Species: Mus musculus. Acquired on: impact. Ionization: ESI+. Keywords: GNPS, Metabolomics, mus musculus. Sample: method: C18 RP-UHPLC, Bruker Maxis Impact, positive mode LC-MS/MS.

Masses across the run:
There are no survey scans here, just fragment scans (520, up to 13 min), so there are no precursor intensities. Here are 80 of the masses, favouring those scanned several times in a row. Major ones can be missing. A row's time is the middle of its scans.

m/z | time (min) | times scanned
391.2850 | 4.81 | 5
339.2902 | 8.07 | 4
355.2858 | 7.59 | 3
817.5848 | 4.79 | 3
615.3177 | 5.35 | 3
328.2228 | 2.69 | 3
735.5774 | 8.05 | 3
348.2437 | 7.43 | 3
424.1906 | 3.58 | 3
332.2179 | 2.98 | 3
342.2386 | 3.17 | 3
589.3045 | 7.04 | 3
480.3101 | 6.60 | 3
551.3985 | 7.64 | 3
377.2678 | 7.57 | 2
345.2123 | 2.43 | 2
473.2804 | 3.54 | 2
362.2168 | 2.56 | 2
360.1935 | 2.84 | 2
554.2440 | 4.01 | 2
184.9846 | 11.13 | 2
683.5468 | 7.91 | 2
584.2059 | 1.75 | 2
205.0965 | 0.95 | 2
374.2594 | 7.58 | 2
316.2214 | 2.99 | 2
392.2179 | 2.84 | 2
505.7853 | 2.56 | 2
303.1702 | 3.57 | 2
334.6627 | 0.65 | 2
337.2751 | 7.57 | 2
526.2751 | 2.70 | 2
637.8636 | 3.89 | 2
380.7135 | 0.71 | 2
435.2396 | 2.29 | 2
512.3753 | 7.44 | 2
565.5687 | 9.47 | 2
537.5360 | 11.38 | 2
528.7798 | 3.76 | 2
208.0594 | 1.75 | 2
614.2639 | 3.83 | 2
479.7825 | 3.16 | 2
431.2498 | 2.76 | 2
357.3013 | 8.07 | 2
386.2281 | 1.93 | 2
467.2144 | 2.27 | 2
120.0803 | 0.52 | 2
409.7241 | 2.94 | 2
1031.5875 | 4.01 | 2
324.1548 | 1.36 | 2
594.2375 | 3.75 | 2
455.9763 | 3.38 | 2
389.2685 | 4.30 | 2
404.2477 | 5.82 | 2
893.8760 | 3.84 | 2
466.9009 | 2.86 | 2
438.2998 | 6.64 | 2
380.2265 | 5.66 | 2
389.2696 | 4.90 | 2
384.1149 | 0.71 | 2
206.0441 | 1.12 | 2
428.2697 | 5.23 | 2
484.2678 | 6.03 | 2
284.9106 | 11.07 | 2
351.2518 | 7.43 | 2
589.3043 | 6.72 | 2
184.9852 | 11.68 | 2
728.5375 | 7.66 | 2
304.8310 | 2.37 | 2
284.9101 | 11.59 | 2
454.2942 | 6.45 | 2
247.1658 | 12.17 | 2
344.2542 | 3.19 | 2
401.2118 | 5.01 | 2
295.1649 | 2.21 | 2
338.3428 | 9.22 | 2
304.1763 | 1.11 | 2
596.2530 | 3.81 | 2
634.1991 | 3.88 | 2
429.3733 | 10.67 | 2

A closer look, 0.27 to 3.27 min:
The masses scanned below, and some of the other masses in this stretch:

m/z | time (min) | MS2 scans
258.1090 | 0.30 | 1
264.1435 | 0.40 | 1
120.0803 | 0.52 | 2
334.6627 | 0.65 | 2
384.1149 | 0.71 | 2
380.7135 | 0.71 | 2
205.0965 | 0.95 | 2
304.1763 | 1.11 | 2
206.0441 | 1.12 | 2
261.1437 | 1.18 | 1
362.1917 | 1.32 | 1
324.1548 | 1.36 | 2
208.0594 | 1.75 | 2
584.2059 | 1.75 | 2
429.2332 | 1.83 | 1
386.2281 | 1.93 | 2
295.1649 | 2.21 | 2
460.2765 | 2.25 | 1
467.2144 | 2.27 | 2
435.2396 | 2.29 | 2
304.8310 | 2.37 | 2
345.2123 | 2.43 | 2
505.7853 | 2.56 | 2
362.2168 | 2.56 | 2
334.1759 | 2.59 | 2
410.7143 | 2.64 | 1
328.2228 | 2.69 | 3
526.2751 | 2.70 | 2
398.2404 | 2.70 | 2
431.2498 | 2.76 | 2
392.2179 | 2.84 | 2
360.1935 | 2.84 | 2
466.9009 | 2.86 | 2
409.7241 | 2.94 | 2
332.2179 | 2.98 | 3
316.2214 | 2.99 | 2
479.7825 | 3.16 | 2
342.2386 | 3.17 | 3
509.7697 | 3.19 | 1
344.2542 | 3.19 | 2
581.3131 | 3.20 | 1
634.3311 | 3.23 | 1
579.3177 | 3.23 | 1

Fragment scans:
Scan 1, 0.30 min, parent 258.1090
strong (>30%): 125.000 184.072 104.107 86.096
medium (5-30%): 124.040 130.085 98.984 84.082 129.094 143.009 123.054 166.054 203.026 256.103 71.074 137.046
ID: Level 3: C8H20NO6P | [M+H]+ | Glycero-3-phosphocholine or isomer | O(CC[N+](C)(C)C)P(=O)([O-])OCC(O)CO Ambiguous: LPE O-3:0 (CCCOCC(O)COP(=O)(O)OCCN) fits too.
Fragment ions: 86.096 = C5H12N+ loss of C3H9O6P | 98.984 = H4O4P+ loss of C8H17NO2 | 104.107 = C5H14NO+ loss of C3H7O5P | 125.000 = C2H6O4P+ loss of C6H15NO2 | 184.072 = C5H15NO4P+ loss of C3H6O2

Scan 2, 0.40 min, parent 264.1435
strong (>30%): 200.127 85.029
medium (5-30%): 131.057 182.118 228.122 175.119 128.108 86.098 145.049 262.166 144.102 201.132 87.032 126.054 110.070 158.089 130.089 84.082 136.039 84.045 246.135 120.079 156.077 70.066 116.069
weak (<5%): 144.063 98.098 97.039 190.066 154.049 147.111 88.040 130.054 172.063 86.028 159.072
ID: Lipid: CAR 4:0;O2 (C11H21NO6, [M+H]+). The places of the oxygens and of any double bond are not determined.
Fragment ions: 70.066 = C4H8N+ loss of C7H14O6 | 84.045 = C4H6NO+ loss of C7H16O5 | 84.082 = C5H10N+ loss of C6H12O6 | 85.029 = C4H5O2+ loss of C7H17NO4 | 86.098 = C5H12N+ loss of C6H10O6 | 116.069 = C5H10NO2+ loss of C6H12O4 | 126.054 = C6H8NO2+ | 128.108 = C7H14NO+ loss of C4H8O5 | 136.039 = C7H6NO2+ | 144.102 = C7H14NO2+ loss of C4H8O4 | 145.049 = C6H9O4+ loss of C5H13NO2 | 182.118 = C10H16NO2+ | 200.127 = C10H18NO3+ loss of CH2O2 + H2O | 228.122 = C11H18NO4+ loss of 2 H2O | 246.135 = C11H20NO5+ loss of H2O

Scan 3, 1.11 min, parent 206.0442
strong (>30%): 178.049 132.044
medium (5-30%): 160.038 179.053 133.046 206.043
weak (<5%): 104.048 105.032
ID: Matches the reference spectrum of xanthurenic acid. Formula C10H7NO4, ion [M+H]+, structure O=C(O)c1cc(=O)c2cccc(O)c2[nH]1.
Fragment ions: 104.048 = C7H6N+ loss of C3H2O4 | 132.044 = C8H6NO+ loss of C2H2O3 | 160.038 = C9H6NO2+ loss of CH2O2 | 178.049 = C9H8NO3+ loss of CO | 206.043 = precursor

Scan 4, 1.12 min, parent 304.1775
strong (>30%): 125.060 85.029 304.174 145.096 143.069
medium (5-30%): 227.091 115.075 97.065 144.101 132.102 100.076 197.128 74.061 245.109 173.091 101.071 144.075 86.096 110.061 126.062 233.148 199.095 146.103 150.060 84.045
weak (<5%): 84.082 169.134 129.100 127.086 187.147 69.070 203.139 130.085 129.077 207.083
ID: Fragments are those of a acylcarnitine. Mass fits CAR 7:1;O2, C14H25NO6, as [M+H]+.
Fragment ions: 74.061 = C3H8NO+ | 84.045 = C4H6NO+ | 84.082 = C5H10N+ | 85.029 = C4H5O2+ | 86.096 = C5H12N+ | 97.065 = C6H9O+ | 100.076 = C5H10NO+ | 110.061 = C6H8NO+ loss of C8H18O5 | 115.075 = C6H11O2+ loss of C8H15NO4 | 125.060 = C7H9O2+ loss of C7H17NO4 | 132.102 = C6H14NO2+ loss of C8H12O4 | 143.069 = C7H11O3+ loss of C7H15NO3 | 144.101 = C7H14NO2+ loss of C7H12O4 | 199.095 = C10H15O4+ loss of C4H11NO2 | 227.091 = C11H15O5+ | 304.174 = precursor

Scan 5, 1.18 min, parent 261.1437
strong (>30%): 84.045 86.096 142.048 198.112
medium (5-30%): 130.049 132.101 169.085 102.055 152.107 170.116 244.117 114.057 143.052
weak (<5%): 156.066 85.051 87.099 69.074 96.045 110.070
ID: [M+H]+ of C11H20N2O5: gamma-Glutamylleucine, CC(C)CC(NC(=O)CCC(N)C(=O)O)C(=O)O, or an isomer much like it.
Candidates for C11H20N2O5 [M+H]+, with the chance of each: gamma-Glutamylleucine, CC(C)CC(NC(=O)CCC(N)C(=O)O)C(=O)O: 0.48 | gamma-Glu-Ile, CCC(C)C(NC(=O)CCC(N)C(=O)O)C(=O)O: 0.05 | CC(C)CC(NC(CCC(N)=O)C(=O)O)C(=O)O: 0.04 | Glu-Leu, CC(C)CC(NC(=O)C(N)CCC(=O)O)C(=O)O: 0.03 | not listed: 0.40
Fragment ions: 84.045 = C4H6NO+ loss of C7H15NO4 | 86.096 = C5H12N+ loss of C6H9NO5 | 102.055 = C4H8NO2+ loss of C7H13NO3 | 130.049 = C5H8NO3+ loss of C6H13NO2 | 132.101 = C6H14NO2+ loss of C5H7NO3 | 142.048 = C6H8NO3+ loss of C5H13NO2 | 152.107 = C9H14NO+ loss of C2H7NO4 | 156.066 = C7H10NO3+ loss of C4H11NO2 | 169.085 = C9H13O3+ loss of C2H8N2O2 | 170.116 = C9H16NO2+ loss of C2H5NO3 | 198.112 = C10H16NO3+ loss of CH5NO2 | 244.117 = C11H18NO5+ loss of NH3

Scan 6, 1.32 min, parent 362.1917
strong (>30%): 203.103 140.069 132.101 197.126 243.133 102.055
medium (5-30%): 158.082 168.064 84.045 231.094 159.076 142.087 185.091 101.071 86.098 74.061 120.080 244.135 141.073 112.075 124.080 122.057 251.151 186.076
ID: C15H28N3O7+; most likely C15H27N3O7 as [M+H]+. No structure assigned.
Candidates for C15H27N3O7 [M+H]+, with the chance of each: Thr-Glu-Leu, CC(C)CC(NC(=O)C(CCC(=O)O)NC(=O)C(N)C(C)O)C(=O)O: 0.16 | Thr-Glu-Ile, CCC(C)C(NC(=O)C(CCC(=O)O)NC(=O)C(N)C(C)O)C(=O)O: 0.14 | not listed: 0.70
Fragment ions: 74.061 = C3H8NO+ | 84.045 = C4H6NO+ | 86.098 = C5H12N+ | 101.071 = C4H9N2O+ | 102.055 = C4H8NO2+ | 112.075 = C6H10NO+ | 120.080 = C8H10N+ | 132.101 = C6H14NO2+ | 140.069 = C7H10NO2+ | 142.087 = C7H12NO2+ | 158.082 = C7H12NO3+ | 159.076 = C6H11N2O3+ | 168.064 = C8H10NO3+ loss of C7H18N2O4 | 185.091 = C8H13N2O3+ loss of C7H15NO4 | 186.076 = C8H12NO4+ loss of C7H16N2O3 | 197.126 = C10H17N2O2+ loss of C5H11NO5 | 203.103 = C8H15N2O4+ loss of C7H13NO3 | 243.133 = C11H19N2O4+ loss of C4H9NO3

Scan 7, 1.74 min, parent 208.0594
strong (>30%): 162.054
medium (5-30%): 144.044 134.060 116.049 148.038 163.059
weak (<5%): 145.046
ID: C10H10NO4+; most likely C10H9NO4 as [M+H]+. No structure assigned. Class: Indoles and derivatives.
Candidates for C10H9NO4 [M+H]+, with the chance of each: 2-(7-hydroxy-2-oxo-1,3-dihydroindol-3-yl)acetic acid, O=C(O)CC1C(=O)Nc2c(O)cccc21: 0.14 | 2-(6-hydroxy-2-oxo-1,3-dihydroindol-3-yl)acetic acid, O=C(O)CC1C(=O)Nc2cc(O)ccc21: 0.05 | 2-(5-hydroxy-2-oxo-1,3-dihydroindol-3-yl)acetic acid, O=C(O)CC1C(=O)Nc2ccc(O)cc21 (in silico): 0.03 | not listed: 0.78
Fragment ions: 116.049 = C8H6N+ loss of C2H4O4 | 134.060 = C8H8NO+ loss of C2H2O3 | 144.044 = C9H6NO+ loss of CH2O2 + H2O | 148.038 = C8H6NO2+ loss of C2H4O2 | 162.054 = C9H8NO2+ loss of CH2O2

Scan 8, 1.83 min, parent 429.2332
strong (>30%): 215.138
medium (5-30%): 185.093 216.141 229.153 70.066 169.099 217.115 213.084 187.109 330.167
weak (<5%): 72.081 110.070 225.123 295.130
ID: C19H33N4O7+; most likely C19H32N4O7 as [M+H]+. No structure assigned. Class: Polypeptides.
Candidates for C19H32N4O7 [M+H]+, with the chance of each: CC(C)C(N)C(=O)NC(CC(=O)O)C(=O)N1CCCC1C(=O)NC(C(=O)O)C(C)C (in silico): 0.16 | not listed: 0.84
Fragment ions: 70.066 = C4H8N+ | 72.081 = C4H10N+ | 110.070 = C5H8N3+ | 185.093 = C8H13N2O3+ | 187.109 = C8H15N2O3+ | 213.084 = C4H13N4O6+ | 215.138 = C10H19N2O3+ | 225.123 = C11H17N2O3+ | 229.153 = C11H21N2O3+ | 295.130 = C14H19N2O5+ loss of C5H14N2O2 | 330.167 = C14H24N3O6+ loss of C5H9NO

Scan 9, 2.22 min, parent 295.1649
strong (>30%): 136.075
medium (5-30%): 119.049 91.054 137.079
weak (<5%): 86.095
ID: [M+H]+ of C15H22N2O4: H-Tyr-Leu-OH, CC(C)CC(NC(=O)C(N)Cc1ccc(O)cc1)C(=O)O, or an isomer much like it.
Candidates for C15H22N2O4 [M+H]+, with the chance of each: H-Tyr-Leu-OH, CC(C)CC(NC(=O)C(N)Cc1ccc(O)cc1)C(=O)O: 0.41 | H-Tyr-Ile-OH, CCC(C)C(NC(=O)C(N)Cc1ccc(O)cc1)C(=O)O: 0.09 | not listed: 0.50
Fragment ions: 91.054 = C7H7+ | 119.049 = C8H7O+ loss of C7H16N2O3 | 136.075 = C8H10NO+ loss of C7H13NO3

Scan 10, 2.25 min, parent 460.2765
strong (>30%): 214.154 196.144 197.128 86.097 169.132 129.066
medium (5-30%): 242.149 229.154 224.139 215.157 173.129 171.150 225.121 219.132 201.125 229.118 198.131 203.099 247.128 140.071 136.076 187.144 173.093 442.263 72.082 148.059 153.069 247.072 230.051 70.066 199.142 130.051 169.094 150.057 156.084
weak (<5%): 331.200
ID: C20H38N5O7+; most likely C20H37N5O7 as [M+H]+. No structure assigned.
Fragment ions: 70.066 = C4H8N+ | 86.097 = C5H12N+ | 129.066 = C5H9N2O2+ | 130.051 = C5H8NO3+ | 136.076 = C8H10NO+ | 140.071 = C7H10NO2+ | 153.069 = C12H9+ | 169.132 = C9H17N2O+ | 171.150 = C9H19N2O+ | 173.093 = C7H13N2O3+ | 173.129 = C8H17N2O2+ | 187.144 = C9H19N2O2+ | 196.144 = C10H18N3O+ | 197.128 = C10H17N2O2+ | 201.125 = C9H17N2O3+ | 214.154 = C10H20N3O2+ | 224.139 = C11H18N3O2+ | 229.118 = C10H17N2O4+ | 229.154 = C11H21N2O3+ | 230.051 = C6H8N5O5+ | 242.149 = C11H20N3O3+ | 247.072 = C12H11N2O4+ | 247.128 = C10H19N2O5+ | 442.263 = C20H36N5O6+ loss of H2O

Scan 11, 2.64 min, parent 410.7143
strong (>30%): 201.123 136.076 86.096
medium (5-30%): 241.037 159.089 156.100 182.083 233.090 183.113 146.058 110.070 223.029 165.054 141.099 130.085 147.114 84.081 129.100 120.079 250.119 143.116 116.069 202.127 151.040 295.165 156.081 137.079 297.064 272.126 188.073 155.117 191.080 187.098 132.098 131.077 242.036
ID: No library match. Formula: undetermined. Small ions: 156.081 C11H10N+, 86.096 C5H12N+, 84.081 C5H10N+. Possible markers: 86.096 (leucine or isoleucine immonium).

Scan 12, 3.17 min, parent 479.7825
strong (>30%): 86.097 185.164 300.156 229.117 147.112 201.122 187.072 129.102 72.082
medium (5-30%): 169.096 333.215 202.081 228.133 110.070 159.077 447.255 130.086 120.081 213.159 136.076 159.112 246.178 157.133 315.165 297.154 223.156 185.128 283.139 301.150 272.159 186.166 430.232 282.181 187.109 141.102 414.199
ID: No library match. Formula: undetermined. Small ions: 147.112 C6H15N2O2+, 120.081 C8H10N+, 86.097 C5H12N+, 72.082 C4H10N+. Possible markers: 120.081 (phenylalanine immonium), 86.097 (leucine or isoleucine immonium).

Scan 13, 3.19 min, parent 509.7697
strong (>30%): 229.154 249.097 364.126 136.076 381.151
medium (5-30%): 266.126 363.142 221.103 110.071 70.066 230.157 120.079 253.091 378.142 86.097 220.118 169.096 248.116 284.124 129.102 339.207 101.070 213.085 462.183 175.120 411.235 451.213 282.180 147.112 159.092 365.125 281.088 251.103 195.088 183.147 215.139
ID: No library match. Formula: undetermined. Small ions: 101.070 C4H9N2O+, 86.097 C5H12N+, 70.066 C4H8N+. Possible markers: 70.066 (proline immonium).

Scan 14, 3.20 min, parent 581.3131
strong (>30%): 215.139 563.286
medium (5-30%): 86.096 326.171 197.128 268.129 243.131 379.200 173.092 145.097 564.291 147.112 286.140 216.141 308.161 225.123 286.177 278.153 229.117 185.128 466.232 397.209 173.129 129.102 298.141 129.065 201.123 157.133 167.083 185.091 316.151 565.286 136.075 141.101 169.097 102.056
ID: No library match. Formula: undetermined. Small ions: 102.056 C4H8NO2+, 86.096 C5H12N+. Possible markers: 86.096 (leucine or isoleucine immonium).

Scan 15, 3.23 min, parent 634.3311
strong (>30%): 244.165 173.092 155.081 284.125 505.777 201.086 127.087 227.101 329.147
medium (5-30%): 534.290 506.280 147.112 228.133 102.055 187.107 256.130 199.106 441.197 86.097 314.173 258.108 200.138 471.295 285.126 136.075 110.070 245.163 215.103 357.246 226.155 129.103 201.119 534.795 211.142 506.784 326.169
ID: Best ion formula, uncertain: C30H45N6O9+. What was isolated is the M+1 isotope of that ion.

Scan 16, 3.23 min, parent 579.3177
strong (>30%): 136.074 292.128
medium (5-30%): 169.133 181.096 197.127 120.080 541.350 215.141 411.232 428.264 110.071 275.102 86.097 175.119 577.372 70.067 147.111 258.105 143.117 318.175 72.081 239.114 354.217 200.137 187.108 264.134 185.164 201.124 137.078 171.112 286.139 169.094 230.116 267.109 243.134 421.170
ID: Best ion formula, uncertain: C24H47N6O8S+. Another ion of the same compound would help confirm this.
Fragment ions: 72.081 = C4H10N+ | 86.097 = C5H12N+ | 110.071 = C5H8N3+ | 120.080 = C8H10N+ | 143.117 = C7H15N2O+ | 169.133 = C9H17N2O+ | 171.112 = C8H15N2O2+ | 175.119 = C6H15N4O2+ | 181.096 = C9H13N2O2+ | 185.164 = C10H21N2O+ | 187.108 = C8H15N2O3+ | 197.127 = C10H17N2O2+ | 201.124 = C9H17N2O3+ | 215.141 = C10H19N2O3+ | 264.134 = C13H18N3O3+ | 292.128 = C14H18N3O4+

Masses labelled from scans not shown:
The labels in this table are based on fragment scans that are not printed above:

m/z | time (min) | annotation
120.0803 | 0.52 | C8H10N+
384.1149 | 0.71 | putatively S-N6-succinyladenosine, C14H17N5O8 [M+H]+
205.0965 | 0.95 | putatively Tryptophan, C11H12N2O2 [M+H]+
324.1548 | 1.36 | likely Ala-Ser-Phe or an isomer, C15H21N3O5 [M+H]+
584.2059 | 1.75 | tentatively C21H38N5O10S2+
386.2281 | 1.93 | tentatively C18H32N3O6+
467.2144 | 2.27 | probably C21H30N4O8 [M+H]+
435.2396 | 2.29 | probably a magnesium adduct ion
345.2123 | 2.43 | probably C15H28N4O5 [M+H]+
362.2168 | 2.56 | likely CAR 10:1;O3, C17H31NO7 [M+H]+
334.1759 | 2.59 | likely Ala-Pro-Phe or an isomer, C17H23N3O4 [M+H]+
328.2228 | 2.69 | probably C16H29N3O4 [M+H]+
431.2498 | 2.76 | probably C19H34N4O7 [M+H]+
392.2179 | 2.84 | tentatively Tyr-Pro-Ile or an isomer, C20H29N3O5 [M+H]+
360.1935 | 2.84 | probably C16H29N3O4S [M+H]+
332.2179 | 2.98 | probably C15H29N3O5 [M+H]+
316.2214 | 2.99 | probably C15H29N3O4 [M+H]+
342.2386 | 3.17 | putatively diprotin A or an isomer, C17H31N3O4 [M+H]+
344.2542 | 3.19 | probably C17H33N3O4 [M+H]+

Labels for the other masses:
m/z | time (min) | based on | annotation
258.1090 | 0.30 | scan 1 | tentatively Glycero-3-phosphocholine or an isomer, C8H20NO6P [M+H]+
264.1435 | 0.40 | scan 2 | CAR 4:0;O2, C11H21NO6 [M+H]+
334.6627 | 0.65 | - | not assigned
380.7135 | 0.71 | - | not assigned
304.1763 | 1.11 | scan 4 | CAR 7:1;O2, C14H25NO6 [M+H]+
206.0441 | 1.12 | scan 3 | putatively xanthurenic acid, C10H7NO4 [M+H]+
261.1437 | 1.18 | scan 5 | gamma-Glutamylleucine or an isomer, C11H20N2O5 [M+H]+
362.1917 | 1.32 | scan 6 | probably C15H27N3O7 [M+H]+
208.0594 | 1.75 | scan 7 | probably C10H9NO4 [M+H]+
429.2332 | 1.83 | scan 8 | probably C19H32N4O7 [M+H]+
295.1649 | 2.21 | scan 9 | H-Tyr-Leu-OH or an isomer, C15H22N2O4 [M+H]+
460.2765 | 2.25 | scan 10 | probably C20H37N5O7 [M+H]+
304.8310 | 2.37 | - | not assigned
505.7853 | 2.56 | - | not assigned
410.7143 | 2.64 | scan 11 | not assigned
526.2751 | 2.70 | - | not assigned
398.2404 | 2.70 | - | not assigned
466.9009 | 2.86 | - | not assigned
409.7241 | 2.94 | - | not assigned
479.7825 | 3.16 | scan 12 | not assigned
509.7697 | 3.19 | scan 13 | not assigned
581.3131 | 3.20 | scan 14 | not assigned
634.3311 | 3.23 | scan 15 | perhaps an isotope peak of C30H45N6O9+
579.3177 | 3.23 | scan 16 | tentatively C24H47N6O8S+